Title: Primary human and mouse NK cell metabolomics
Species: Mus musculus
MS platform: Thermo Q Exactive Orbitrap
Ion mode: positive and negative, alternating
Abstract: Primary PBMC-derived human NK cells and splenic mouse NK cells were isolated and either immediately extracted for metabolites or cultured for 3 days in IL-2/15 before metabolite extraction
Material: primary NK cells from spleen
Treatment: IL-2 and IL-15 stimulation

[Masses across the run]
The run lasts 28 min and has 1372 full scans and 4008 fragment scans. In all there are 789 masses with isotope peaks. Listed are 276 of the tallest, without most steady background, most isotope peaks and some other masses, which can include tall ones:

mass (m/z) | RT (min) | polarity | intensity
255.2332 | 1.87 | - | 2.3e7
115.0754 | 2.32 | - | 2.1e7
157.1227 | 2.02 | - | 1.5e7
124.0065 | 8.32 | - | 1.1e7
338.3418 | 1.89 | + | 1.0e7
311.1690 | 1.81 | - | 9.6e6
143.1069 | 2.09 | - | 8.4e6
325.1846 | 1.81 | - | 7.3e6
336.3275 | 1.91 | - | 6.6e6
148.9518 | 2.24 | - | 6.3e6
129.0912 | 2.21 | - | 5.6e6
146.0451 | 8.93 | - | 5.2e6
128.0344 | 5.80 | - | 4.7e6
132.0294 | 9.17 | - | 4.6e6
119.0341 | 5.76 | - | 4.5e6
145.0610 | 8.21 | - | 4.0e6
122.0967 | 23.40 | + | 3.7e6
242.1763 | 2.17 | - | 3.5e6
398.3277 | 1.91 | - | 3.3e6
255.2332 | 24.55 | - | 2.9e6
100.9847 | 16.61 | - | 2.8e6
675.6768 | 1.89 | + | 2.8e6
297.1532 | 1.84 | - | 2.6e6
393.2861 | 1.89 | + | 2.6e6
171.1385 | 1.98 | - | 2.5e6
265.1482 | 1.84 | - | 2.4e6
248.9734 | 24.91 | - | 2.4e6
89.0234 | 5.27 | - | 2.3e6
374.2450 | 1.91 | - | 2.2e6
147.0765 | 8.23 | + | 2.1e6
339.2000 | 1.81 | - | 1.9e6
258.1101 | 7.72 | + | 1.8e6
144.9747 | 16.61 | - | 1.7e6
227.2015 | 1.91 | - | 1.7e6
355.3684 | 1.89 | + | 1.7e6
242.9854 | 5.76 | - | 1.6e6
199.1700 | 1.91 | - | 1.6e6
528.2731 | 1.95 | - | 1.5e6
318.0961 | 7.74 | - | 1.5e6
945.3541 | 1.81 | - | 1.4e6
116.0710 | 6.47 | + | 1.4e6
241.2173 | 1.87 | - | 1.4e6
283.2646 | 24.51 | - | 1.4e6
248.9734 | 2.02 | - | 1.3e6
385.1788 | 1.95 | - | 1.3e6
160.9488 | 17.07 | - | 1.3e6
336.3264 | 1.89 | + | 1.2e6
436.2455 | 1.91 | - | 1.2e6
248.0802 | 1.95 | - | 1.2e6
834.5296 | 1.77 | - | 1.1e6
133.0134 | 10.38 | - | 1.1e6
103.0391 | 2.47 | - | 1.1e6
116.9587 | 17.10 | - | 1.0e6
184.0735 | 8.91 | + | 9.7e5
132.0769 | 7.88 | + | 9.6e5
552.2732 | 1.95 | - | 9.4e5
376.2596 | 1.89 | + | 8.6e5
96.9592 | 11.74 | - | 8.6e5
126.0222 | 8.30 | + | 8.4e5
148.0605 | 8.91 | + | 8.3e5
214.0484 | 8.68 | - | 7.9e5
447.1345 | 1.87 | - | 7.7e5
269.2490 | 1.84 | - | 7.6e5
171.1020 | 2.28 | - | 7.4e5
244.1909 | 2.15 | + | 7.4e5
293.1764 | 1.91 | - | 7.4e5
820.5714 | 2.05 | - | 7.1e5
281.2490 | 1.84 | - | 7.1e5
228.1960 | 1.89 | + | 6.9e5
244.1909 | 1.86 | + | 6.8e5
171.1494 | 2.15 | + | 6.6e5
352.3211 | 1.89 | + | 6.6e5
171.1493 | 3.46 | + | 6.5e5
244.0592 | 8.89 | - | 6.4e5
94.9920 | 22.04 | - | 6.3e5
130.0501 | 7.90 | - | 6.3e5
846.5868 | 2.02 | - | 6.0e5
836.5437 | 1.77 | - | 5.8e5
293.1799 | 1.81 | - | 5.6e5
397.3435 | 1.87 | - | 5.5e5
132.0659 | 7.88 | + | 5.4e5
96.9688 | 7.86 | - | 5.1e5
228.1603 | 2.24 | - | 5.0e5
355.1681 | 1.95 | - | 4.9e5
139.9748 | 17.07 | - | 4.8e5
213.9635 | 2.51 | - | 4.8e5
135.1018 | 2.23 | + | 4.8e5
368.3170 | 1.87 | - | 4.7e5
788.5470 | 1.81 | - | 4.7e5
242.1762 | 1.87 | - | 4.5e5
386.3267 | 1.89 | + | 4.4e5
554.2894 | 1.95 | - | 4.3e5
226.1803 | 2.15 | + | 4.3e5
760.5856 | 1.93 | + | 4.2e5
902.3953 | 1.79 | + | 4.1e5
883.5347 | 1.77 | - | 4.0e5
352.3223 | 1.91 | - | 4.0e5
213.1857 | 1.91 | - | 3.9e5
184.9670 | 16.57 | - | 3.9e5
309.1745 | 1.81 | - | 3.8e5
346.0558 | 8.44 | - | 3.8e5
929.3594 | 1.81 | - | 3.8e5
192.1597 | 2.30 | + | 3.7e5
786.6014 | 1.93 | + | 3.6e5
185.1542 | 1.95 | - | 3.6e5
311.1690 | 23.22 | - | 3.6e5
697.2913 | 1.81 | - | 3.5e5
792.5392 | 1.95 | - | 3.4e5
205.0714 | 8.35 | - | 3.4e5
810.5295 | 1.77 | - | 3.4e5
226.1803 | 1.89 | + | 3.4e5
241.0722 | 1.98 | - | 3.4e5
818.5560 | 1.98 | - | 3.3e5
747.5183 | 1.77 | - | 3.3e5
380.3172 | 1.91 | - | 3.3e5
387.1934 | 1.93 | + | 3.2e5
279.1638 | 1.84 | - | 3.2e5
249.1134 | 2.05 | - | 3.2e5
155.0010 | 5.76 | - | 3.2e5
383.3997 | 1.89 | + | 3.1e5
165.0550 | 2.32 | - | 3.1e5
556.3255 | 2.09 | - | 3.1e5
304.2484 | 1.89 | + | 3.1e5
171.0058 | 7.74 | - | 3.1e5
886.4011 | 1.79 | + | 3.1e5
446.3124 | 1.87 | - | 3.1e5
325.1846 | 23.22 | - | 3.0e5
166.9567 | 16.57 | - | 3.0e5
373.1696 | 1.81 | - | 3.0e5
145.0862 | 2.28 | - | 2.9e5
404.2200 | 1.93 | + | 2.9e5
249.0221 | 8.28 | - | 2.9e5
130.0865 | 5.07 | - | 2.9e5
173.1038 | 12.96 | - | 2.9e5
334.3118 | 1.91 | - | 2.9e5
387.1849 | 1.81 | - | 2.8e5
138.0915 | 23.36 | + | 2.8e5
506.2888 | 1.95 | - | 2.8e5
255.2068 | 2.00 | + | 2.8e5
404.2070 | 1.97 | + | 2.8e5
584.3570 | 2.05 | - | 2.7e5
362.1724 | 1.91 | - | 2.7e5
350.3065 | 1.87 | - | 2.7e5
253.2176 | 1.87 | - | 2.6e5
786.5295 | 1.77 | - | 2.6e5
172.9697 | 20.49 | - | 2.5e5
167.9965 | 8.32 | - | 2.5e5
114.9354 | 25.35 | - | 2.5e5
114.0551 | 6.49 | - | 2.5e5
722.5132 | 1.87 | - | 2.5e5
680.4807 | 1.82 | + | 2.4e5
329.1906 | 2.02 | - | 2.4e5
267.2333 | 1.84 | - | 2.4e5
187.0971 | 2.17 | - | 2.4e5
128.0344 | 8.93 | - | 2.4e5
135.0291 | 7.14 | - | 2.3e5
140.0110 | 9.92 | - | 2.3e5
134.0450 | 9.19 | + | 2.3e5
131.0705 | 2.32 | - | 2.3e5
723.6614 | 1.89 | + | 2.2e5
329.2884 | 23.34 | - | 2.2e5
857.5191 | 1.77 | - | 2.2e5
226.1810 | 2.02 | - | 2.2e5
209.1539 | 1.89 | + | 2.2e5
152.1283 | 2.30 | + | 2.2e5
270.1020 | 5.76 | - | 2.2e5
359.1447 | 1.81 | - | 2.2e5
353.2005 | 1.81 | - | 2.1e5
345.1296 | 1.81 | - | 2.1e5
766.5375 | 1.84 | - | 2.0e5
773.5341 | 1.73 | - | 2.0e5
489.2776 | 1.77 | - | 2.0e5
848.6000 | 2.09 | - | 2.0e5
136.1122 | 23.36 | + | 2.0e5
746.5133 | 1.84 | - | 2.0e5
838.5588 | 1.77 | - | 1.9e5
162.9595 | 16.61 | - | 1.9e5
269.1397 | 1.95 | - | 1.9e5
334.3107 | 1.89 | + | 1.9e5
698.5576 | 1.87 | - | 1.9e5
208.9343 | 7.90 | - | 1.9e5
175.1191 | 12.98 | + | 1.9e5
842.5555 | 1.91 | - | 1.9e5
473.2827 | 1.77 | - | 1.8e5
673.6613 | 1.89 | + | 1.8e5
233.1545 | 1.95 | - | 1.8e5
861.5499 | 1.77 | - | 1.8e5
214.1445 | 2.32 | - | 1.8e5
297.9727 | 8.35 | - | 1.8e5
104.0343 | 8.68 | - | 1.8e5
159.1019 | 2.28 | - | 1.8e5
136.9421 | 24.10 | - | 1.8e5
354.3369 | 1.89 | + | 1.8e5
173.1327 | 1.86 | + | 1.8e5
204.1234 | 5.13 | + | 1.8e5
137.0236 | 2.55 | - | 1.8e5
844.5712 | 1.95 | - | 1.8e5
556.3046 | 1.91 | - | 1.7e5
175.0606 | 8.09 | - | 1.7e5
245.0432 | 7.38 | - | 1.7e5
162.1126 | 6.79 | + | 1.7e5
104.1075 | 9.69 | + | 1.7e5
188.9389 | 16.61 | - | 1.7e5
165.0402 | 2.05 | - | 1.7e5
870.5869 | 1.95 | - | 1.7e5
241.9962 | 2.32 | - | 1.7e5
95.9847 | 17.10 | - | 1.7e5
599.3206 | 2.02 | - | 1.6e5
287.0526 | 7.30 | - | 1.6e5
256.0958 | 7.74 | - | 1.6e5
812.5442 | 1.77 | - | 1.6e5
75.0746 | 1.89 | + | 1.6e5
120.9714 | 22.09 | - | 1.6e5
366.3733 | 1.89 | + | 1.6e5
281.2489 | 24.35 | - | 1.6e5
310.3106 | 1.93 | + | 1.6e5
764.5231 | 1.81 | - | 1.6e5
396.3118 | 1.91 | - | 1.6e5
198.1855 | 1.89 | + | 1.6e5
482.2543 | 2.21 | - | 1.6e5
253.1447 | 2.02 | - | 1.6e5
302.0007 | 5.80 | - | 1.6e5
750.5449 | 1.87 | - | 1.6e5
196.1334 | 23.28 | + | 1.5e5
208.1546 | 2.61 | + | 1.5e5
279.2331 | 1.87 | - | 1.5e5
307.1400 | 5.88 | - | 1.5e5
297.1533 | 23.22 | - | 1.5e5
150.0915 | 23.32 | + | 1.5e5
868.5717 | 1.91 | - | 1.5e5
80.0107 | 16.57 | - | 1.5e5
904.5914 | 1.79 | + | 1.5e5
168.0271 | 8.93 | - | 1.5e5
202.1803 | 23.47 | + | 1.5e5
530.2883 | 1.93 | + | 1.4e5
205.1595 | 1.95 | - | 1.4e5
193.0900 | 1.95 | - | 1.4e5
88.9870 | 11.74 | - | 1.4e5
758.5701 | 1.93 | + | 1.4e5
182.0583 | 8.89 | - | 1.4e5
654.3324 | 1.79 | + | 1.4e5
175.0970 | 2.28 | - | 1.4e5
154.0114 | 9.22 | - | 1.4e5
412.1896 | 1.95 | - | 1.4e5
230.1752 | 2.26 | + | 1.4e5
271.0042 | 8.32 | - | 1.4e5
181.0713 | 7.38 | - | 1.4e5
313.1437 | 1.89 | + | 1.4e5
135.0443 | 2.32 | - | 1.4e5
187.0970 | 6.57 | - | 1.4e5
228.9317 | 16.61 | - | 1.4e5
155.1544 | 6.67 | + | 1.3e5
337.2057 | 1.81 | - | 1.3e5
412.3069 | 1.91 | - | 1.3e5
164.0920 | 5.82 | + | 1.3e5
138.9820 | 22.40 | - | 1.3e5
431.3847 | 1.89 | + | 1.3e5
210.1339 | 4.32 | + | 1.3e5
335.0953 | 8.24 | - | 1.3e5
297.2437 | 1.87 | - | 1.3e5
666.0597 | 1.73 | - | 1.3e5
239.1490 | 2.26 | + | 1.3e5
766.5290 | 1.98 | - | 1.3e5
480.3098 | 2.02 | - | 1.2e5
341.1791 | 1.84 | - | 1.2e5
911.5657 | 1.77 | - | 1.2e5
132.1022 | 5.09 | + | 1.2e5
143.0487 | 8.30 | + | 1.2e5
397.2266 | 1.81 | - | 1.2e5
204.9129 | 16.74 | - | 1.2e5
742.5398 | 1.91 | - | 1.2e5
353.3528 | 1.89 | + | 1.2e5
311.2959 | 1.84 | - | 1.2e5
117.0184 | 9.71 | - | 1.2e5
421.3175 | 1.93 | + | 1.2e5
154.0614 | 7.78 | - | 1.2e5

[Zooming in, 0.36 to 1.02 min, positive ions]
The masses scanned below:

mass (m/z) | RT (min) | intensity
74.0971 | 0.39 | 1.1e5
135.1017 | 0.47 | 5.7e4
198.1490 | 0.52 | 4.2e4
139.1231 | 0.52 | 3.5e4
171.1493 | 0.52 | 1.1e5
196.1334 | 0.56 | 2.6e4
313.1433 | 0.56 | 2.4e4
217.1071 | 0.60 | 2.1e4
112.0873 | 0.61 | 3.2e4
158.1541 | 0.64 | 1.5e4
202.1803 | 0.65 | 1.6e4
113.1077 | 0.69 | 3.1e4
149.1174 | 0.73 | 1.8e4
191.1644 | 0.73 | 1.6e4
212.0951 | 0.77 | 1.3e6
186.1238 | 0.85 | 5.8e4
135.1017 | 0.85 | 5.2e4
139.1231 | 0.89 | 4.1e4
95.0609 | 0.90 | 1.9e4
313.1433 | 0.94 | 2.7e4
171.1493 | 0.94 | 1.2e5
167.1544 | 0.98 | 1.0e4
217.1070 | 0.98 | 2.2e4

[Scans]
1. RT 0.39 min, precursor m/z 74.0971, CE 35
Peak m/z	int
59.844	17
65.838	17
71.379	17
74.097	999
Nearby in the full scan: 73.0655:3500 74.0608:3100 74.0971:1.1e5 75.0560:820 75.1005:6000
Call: Ion formula C4H12N+; adduct and structure open. Possibly formed in the source.

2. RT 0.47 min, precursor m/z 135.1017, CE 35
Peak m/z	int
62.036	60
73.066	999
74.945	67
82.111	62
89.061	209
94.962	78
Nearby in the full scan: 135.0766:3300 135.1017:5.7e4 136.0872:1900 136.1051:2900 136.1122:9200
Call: Tentatively 2-(2-Ethoxyethoxy)ethanol, CCOCCOCCO (C6H14O3, [M+H]+). Estimated probability 0.53. Class: Organooxygen compounds.
Peak assignments: 89.061 C4H9O2+ (loss of C2H6O); 73.066 C4H9O+ (loss of C2H6O2)
Chance of each structure for C6H14O3 [M+H]+: 2-(2-Ethoxyethoxy)ethanol, CCOCCOCCO: 0.53; not listed: 0.47

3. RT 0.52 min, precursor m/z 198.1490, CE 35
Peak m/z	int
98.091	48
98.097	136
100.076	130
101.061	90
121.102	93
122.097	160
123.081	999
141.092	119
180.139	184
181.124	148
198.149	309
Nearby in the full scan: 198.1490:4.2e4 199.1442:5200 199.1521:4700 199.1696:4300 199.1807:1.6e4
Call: Ion formula C11H20NO2+; adduct and structure open. Estimated probability 1.00.
Peak assignments: 198.149 precursor; 181.124 C11H17O2+ (loss of NH3); 180.139 C11H18NO+ (loss of H2O); 141.092 C8H13O2+ (loss of C3H7N); 123.081 C8H11O+ (loss of C3H9NO); 122.097 C8H12N+ (loss of C3H8O2); 121.102 C9H13+ (loss of C2H7NO2); 101.061 C5H9O2+ (loss of C6H11N); 100.076 C5H10NO+ (loss of C6H10O); 98.097 C6H12N+ (loss of C5H8O2)

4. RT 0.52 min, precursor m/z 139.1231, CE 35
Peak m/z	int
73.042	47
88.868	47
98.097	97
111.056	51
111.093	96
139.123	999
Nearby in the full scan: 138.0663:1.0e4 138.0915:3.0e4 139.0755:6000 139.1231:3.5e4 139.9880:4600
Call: Ion formula C8H15N2+; adduct and structure open. Estimated probability 0.92.
Peak assignments: 139.123 precursor; 111.093 C6H11N2+ (loss of C2H4); 98.097 C6H12N+ (loss of C2H3N)

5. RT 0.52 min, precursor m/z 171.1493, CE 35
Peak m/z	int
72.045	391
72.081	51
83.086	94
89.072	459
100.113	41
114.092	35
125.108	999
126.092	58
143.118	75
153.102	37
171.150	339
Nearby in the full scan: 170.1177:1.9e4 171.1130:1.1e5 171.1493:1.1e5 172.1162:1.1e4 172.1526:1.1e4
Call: Likely formula C9H18N2O ([M+H]+, ion C9H19N2O+). Estimated probability 0.80. The spectrum may be mixed.
Peak assignments: 171.150 precursor; 143.118 C7H15N2O+ (loss of C2H4); 126.092 C7H12NO+ (loss of C2H7N); 125.108 C7H13N2+ (loss of C2H6O); 100.113 C6H14N+ (loss of C3H5NO); 89.072 C3H9N2O+ (loss of C6H10); 83.086 C6H11+ (loss of C3H8N2O); 72.081 C4H10N+ (loss of C5H9NO); 72.045 C3H6NO+ (loss of C6H13N)

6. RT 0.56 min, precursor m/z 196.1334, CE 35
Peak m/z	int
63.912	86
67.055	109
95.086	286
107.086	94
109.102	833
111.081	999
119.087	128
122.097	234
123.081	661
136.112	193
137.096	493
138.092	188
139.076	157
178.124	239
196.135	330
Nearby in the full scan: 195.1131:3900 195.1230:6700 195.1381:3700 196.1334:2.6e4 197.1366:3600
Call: Ion formula C11H18NO2+; adduct and structure open. Estimated probability 0.98.
Peak assignments: 196.135 precursor; 178.124 C11H16NO+ (loss of H2O); 139.076 C8H11O2+ (loss of C3H7N); 138.092 C8H12NO+ (loss of C3H6O); 137.096 C9H13O+ (loss of C2H5NO); 136.112 C9H14N+ (loss of C2H4O2); 123.081 C8H11O+ (loss of C3H7NO); 122.097 C8H12N+ (loss of C3H6O2); 119.087 C9H11+ (loss of C2H7NO2); 111.081 C7H11O+ (loss of C4H7NO); 109.102 C8H13+ (loss of C3H5NO2); 107.086 C8H11+ (loss of C3H7NO2); 95.086 C7H11+ (loss of C4H7NO2); 67.055 C5H7+ (loss of C6H11NO2)

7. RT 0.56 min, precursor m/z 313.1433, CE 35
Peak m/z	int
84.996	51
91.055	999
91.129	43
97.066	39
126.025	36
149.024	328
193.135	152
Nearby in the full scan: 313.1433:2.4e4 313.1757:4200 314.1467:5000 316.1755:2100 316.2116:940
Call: Likely Benzyl butyl phthalate, CCCCOC(=O)c1ccccc1C(=O)OCc1ccccc1 or a close isomer (C19H20O4, [M+H]+). Estimated probability 0.85. Class: Benzene and substituted derivatives.
Peak assignments: 149.024 C8H5O3+ (loss of C11H16O); 91.055 C7H7+

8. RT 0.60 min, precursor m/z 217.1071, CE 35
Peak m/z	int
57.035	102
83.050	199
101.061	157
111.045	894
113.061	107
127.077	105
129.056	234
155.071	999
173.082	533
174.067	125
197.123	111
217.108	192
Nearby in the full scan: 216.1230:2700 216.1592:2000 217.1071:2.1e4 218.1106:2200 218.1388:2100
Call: [M+H]+ of C10H16O5; a weak lead is Lactone G (AA-DEG), O=C1CCCCC(=O)OCCOCCO1 or something close to it. Estimated probability 0.61.
Peak assignments: 217.108 precursor; 173.082 C8H13O4+ (loss of C2H4O); 155.071 C8H11O3+ (loss of C2H6O2); 129.056 C6H9O3+ (loss of C4H8O2); 127.077 C7H11O2+ (loss of C3H6O3); 113.061 C6H9O2+ (loss of C4H8O3); 111.045 C6H7O2+ (loss of C4H10O3); 101.061 C5H9O2+ (loss of C5H8O3); 83.050 C5H7O+ (loss of C5H10O4); 57.035 C3H5O+ (loss of C7H12O4)
Chance of each structure for C10H16O5 [M+H]+: Lactone G (AA-DEG), O=C1CCCCC(=O)OCCOCCO1: 0.30; not listed: 0.70

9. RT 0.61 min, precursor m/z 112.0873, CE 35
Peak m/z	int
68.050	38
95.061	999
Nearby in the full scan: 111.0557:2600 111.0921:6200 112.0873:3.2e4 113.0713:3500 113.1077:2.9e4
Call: Likely formula C5H9N3 ([M+H]+, ion C5H10N3+). Estimated probability 0.86.
Peak assignments: 95.061 C5H7N2+ (loss of NH3)
Chance of each structure for C5H9N3 [M+H]+: Betazole, NCCc1ccn[nH]1: 0.11; Histamine, NCCc1c[nH]cn1: 0.05; not listed: 0.84

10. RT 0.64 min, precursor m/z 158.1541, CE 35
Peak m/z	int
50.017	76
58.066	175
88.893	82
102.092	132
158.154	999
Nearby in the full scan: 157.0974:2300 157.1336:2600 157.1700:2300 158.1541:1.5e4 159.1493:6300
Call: Ion formula C9H20NO+; adduct and structure open. Estimated probability 0.94.
Peak assignments: 158.154 precursor; 102.092 C5H12NO+ (loss of C4H8); 58.066 C3H8N+ (loss of C6H12O)
Chance of each structure for C9H19NO [M+H]+: 2,2,6,6-Tetramethyl-4-piperidinol, CC1(C)CC(O)CC(C)(C)N1: 0.27; 2-ethyl-4,4,6-trimethyl-1,3-oxazinane, CCC1NC(C)(C)CC(C)O1: 0.04; not listed: 0.69

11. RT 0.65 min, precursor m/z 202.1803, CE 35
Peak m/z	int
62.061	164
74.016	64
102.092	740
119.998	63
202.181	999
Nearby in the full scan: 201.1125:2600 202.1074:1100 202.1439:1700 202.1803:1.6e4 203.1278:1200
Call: Likely 4-Hydroxy-1-(2-hydroxyethyl)-2,2,6,6-tetramethylpiperidine, CC1(C)CC(O)CC(C)(C)N1CCO (C11H23NO2, [M+H]+). Estimated probability 0.81.
Peak assignments: 202.181 precursor; 102.092 C5H12NO+ (loss of C6H12O); 62.061 C2H8NO+ (loss of C9H16O)
Chance of each structure for C11H23NO2 [M+H]+: 4-Hydroxy-1-(2-hydroxyethyl)-2,2,6,6-tetramethylpiperidine, CC1(C)CC(O)CC(C)(C)N1CCO: 0.81; not listed: 0.19

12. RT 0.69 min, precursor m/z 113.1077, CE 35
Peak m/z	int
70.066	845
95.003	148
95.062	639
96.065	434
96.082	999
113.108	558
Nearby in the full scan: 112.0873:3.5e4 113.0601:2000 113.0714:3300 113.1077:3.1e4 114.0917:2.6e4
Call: Likely formula C6H12N2 ([M+H]+, ion C6H13N2+). Estimated probability 0.73.
Peak assignments: 113.108 precursor; 96.082 C6H10N+ (loss of NH3); 70.066 C4H8N+ (loss of C2H5N)

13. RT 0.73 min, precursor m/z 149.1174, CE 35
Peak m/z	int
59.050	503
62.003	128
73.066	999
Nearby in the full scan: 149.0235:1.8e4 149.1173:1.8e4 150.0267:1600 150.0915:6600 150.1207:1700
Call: Ion formula C7H17O3+; adduct and structure open. Estimated probability 0.99.
Peak assignments: 73.066 C4H9O+ (loss of C3H8O2); 59.050 C3H7O+ (loss of C4H10O2)
Chance of each structure for C7H16O3 [M+H]+: 1-(1-methoxypropan-2-yloxy)propan-2-ol, COCC(C)OCC(C)O: 0.17; 3-(3-methoxypropoxy)propan-1-ol, COCCCOCCCO: 0.03; not listed: 0.80

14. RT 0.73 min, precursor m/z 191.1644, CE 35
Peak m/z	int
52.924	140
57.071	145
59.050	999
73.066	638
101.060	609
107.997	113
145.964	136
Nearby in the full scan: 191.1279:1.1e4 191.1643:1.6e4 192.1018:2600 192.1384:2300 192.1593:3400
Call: Likely formula C10H22O3 ([M+H]+, ion C10H23O3+). Estimated probability 0.90. Class: Organooxygen compounds.
Peak assignments: 101.060 C5H9O2+; 73.066 C4H9O+ (loss of C6H14O2); 59.050 C3H7O+ (loss of C7H16O2); 57.071 C4H9+ (loss of C6H14O3)
Chance of each structure for C10H22O3 [M+H]+: 1-(1-butoxypropan-2-yloxy)propan-2-ol, CCCCOCC(C)OCC(C)O: 0.07; 3-(3-butoxypropoxy)propan-1-ol, CCCCOCCCOCCCO (in silico): 0.07; not listed: 0.86

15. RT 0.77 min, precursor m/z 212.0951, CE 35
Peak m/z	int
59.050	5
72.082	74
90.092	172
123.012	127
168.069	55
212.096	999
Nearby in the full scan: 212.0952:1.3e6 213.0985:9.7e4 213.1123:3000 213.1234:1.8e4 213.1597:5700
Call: Ion formula C7H18NO4S+; adduct and structure open. Estimated probability 1.00. Class: Organic sulfonic acids and derivatives.
Peak assignments: 212.096 precursor; 168.069 C5H14NO3S+ (loss of C2H4O); 123.012 C3H7O3S+ (loss of C4H11NO); 90.092 C4H12NO+ (loss of C3H6O3S); 72.082 C4H10N+ (loss of C3H8O4S)

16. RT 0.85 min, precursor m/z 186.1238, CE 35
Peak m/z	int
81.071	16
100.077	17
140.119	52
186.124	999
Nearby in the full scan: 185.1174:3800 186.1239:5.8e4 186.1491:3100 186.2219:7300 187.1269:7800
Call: Best ion formula, uncertain: C8H16N3O2+. Estimated probability 0.83.
Peak assignments: 186.124 precursor; 140.119 C7H14N3+ (loss of CH2O2); 100.077 C5H10NO+ (loss of C3H6N2O); 81.071 C6H9+ (loss of C2H7N3O2)

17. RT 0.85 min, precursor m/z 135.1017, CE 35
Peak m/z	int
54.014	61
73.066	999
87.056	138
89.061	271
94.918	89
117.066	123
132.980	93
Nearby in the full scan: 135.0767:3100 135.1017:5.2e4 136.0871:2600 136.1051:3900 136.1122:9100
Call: [M+H]+ of C6H14O3; a weak lead is 2-(2-Ethoxyethoxy)ethanol, CCOCCOCCO or something close to it. Estimated probability 0.52. Class: Organooxygen compounds.
Peak assignments: 89.061 C4H9O2+ (loss of C2H6O); 73.066 C4H9O+ (loss of C2H6O2)
Chance of each structure for C6H14O3 [M+H]+: 2-(2-Ethoxyethoxy)ethanol, CCOCCOCCO: 0.45; not listed: 0.55

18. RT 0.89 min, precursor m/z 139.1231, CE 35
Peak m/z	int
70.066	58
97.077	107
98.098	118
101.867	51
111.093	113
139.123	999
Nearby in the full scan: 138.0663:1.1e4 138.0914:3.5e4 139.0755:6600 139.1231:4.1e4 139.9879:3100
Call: Ion formula C8H15N2+; adduct and structure open. Estimated probability 1.00.
Peak assignments: 139.123 precursor; 111.093 C6H11N2+ (loss of C2H4); 98.098 C6H12N+ (loss of C2H3N); 97.077 C5H9N2+ (loss of C3H6); 70.066 C4H8N+ (loss of C4H7N)

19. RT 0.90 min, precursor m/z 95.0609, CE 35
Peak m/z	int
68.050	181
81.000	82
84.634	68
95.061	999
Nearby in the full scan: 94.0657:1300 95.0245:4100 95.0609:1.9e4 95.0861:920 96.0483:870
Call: Likely formula C5H6N2 ([M+H]+, ion C5H7N2+). A better scan would help confirm this. Estimated probability 0.88.
Peak assignments: 95.061 precursor; 68.050 C4H6N+ (loss of HCN)
Chance of each structure for C5H6N2 [M+H]+: Glutaronitrile, N#CCCCC#N: 0.14; 2-methylpyrazine, Cc1cnccn1: 0.06; not listed: 0.80

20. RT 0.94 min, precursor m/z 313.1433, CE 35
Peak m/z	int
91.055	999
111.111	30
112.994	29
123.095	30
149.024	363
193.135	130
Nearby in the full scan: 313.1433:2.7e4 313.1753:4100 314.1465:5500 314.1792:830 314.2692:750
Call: Likely Benzyl butyl phthalate, CCCCOC(=O)c1ccccc1C(=O)OCc1ccccc1 or a close isomer (C19H20O4, [M+H]+). Estimated probability 0.86. Class: Benzene and substituted derivatives.
Peak assignments: 149.024 C8H5O3+ (loss of C11H16O); 91.055 C7H7+

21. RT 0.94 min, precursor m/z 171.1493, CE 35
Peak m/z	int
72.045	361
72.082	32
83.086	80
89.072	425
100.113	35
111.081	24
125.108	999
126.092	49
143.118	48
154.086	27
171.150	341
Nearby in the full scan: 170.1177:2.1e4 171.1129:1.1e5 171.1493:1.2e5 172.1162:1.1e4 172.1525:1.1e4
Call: Likely formula C9H18N2O ([M+H]+, ion C9H19N2O+). Estimated probability 0.81. The spectrum may be mixed.
Peak assignments: 171.150 precursor; 143.118 C7H15N2O+ (loss of C2H4); 126.092 C7H12NO+ (loss of C2H7N); 125.108 C7H13N2+ (loss of C2H6O); 89.072 C3H9N2O+ (loss of C6H10); 83.086 C6H11+ (loss of C3H8N2O); 72.045 C3H6NO+ (loss of C6H13N)

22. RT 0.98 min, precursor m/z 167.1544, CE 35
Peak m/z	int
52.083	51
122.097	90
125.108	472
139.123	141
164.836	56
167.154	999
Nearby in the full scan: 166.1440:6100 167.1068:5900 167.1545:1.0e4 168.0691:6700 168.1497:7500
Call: Ion formula C10H19N2+; adduct and structure open. Estimated probability 0.98.
Peak assignments: 167.154 precursor; 139.123 C8H15N2+ (loss of C2H4); 125.108 C7H13N2+ (loss of C3H6); 122.097 C8H12N+ (loss of C2H7N)

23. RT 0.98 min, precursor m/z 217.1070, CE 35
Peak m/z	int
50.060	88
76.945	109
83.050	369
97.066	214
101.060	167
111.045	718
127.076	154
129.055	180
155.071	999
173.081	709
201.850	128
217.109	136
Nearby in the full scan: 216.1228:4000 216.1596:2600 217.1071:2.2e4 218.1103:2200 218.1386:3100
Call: [M+H]+ of C10H16O5; a weak lead is Lactone G (AA-DEG), O=C1CCCCC(=O)OCCOCCO1 or something close to it. Estimated probability 0.60.
Peak assignments: 217.109 precursor; 173.081 C8H13O4+ (loss of C2H4O); 155.071 C8H11O3+ (loss of C2H6O2); 129.055 C6H9O3+ (loss of C4H8O2); 127.076 C7H11O2+ (loss of C3H6O3); 111.045 C6H7O2+ (loss of C4H10O3); 101.060 C5H9O2+ (loss of C5H8O3); 97.066 C6H9O+ (loss of C4H8O4); 83.050 C5H7O+ (loss of C5H10O4)
Chance of each structure for C10H16O5 [M+H]+: Lactone G (AA-DEG), O=C1CCCCC(=O)OCCOCCO1: 0.30; not listed: 0.70

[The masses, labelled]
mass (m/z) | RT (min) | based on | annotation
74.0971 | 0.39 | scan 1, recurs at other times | probably C4H12N+ (perhaps background, or a peak's tail)
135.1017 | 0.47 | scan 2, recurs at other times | tentatively 2-(2-Ethoxyethoxy)ethanol, C6H14O3 [M+H]+, usually a lab contaminant (perhaps background, or a peak's tail)
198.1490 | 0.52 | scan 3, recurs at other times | C11H20NO2+ (perhaps background, or a peak's tail)
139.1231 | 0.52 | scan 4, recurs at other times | C8H15N2+ (perhaps background, or a peak's tail)
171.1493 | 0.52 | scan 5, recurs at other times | probably C9H18N2O [M+H]+ (the spectrum may be mixed) (perhaps background, or a peak's tail)
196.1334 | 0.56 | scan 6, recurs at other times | C11H18NO2+ (perhaps background, or a peak's tail)
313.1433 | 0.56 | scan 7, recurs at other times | likely Benzyl butyl phthalate or an isomer, C19H20O4 [M+H]+, usually a lab contaminant (perhaps background, or a peak's tail)
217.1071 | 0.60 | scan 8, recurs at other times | tentatively Lactone G (AA-DEG) or an isomer, C10H16O5 [M+H]+, usually a lab contaminant (perhaps background, or a peak's tail)
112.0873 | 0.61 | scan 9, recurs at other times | probably C5H9N3 [M+H]+ (perhaps background, or a peak's tail)
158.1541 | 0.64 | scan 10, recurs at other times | C9H20NO+ (perhaps background, or a peak's tail)
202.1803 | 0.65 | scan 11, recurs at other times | likely 4-Hydroxy-1-(2-hydroxyethyl)-2,2,6,6-tetramethylpiperidine, C11H23NO2 [M+H]+, usually a lab contaminant (perhaps background, or a peak's tail)
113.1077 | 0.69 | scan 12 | probably C6H12N2 [M+H]+
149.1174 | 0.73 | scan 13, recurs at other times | C7H17O3+ (perhaps background, or a peak's tail)
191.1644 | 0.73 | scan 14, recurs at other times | probably C10H22O3 [M+H]+ (perhaps background, or a peak's tail)
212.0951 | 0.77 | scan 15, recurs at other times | C7H18NO4S+ (perhaps background, or a peak's tail)
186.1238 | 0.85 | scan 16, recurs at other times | tentatively C8H16N3O2+ (perhaps background, or a peak's tail)
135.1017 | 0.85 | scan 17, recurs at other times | tentatively 2-(2-Ethoxyethoxy)ethanol or an isomer, C6H14O3 [M+H]+, usually a lab contaminant (perhaps background, or a peak's tail)
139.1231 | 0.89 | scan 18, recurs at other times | C8H15N2+ (perhaps background, or a peak's tail)
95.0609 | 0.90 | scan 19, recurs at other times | probably C5H6N2 [M+H]+ (perhaps background, or a peak's tail)
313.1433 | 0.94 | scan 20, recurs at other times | likely Benzyl butyl phthalate or an isomer, C19H20O4 [M+H]+, usually a lab contaminant (perhaps background, or a peak's tail)
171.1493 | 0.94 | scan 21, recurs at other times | probably C9H18N2O [M+H]+ (the spectrum may be mixed) (perhaps background, or a peak's tail)
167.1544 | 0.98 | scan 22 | C10H19N2+
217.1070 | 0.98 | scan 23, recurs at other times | tentatively Lactone G (AA-DEG) or an isomer, C10H16O5 [M+H]+, usually a lab contaminant (perhaps background, or a peak's tail)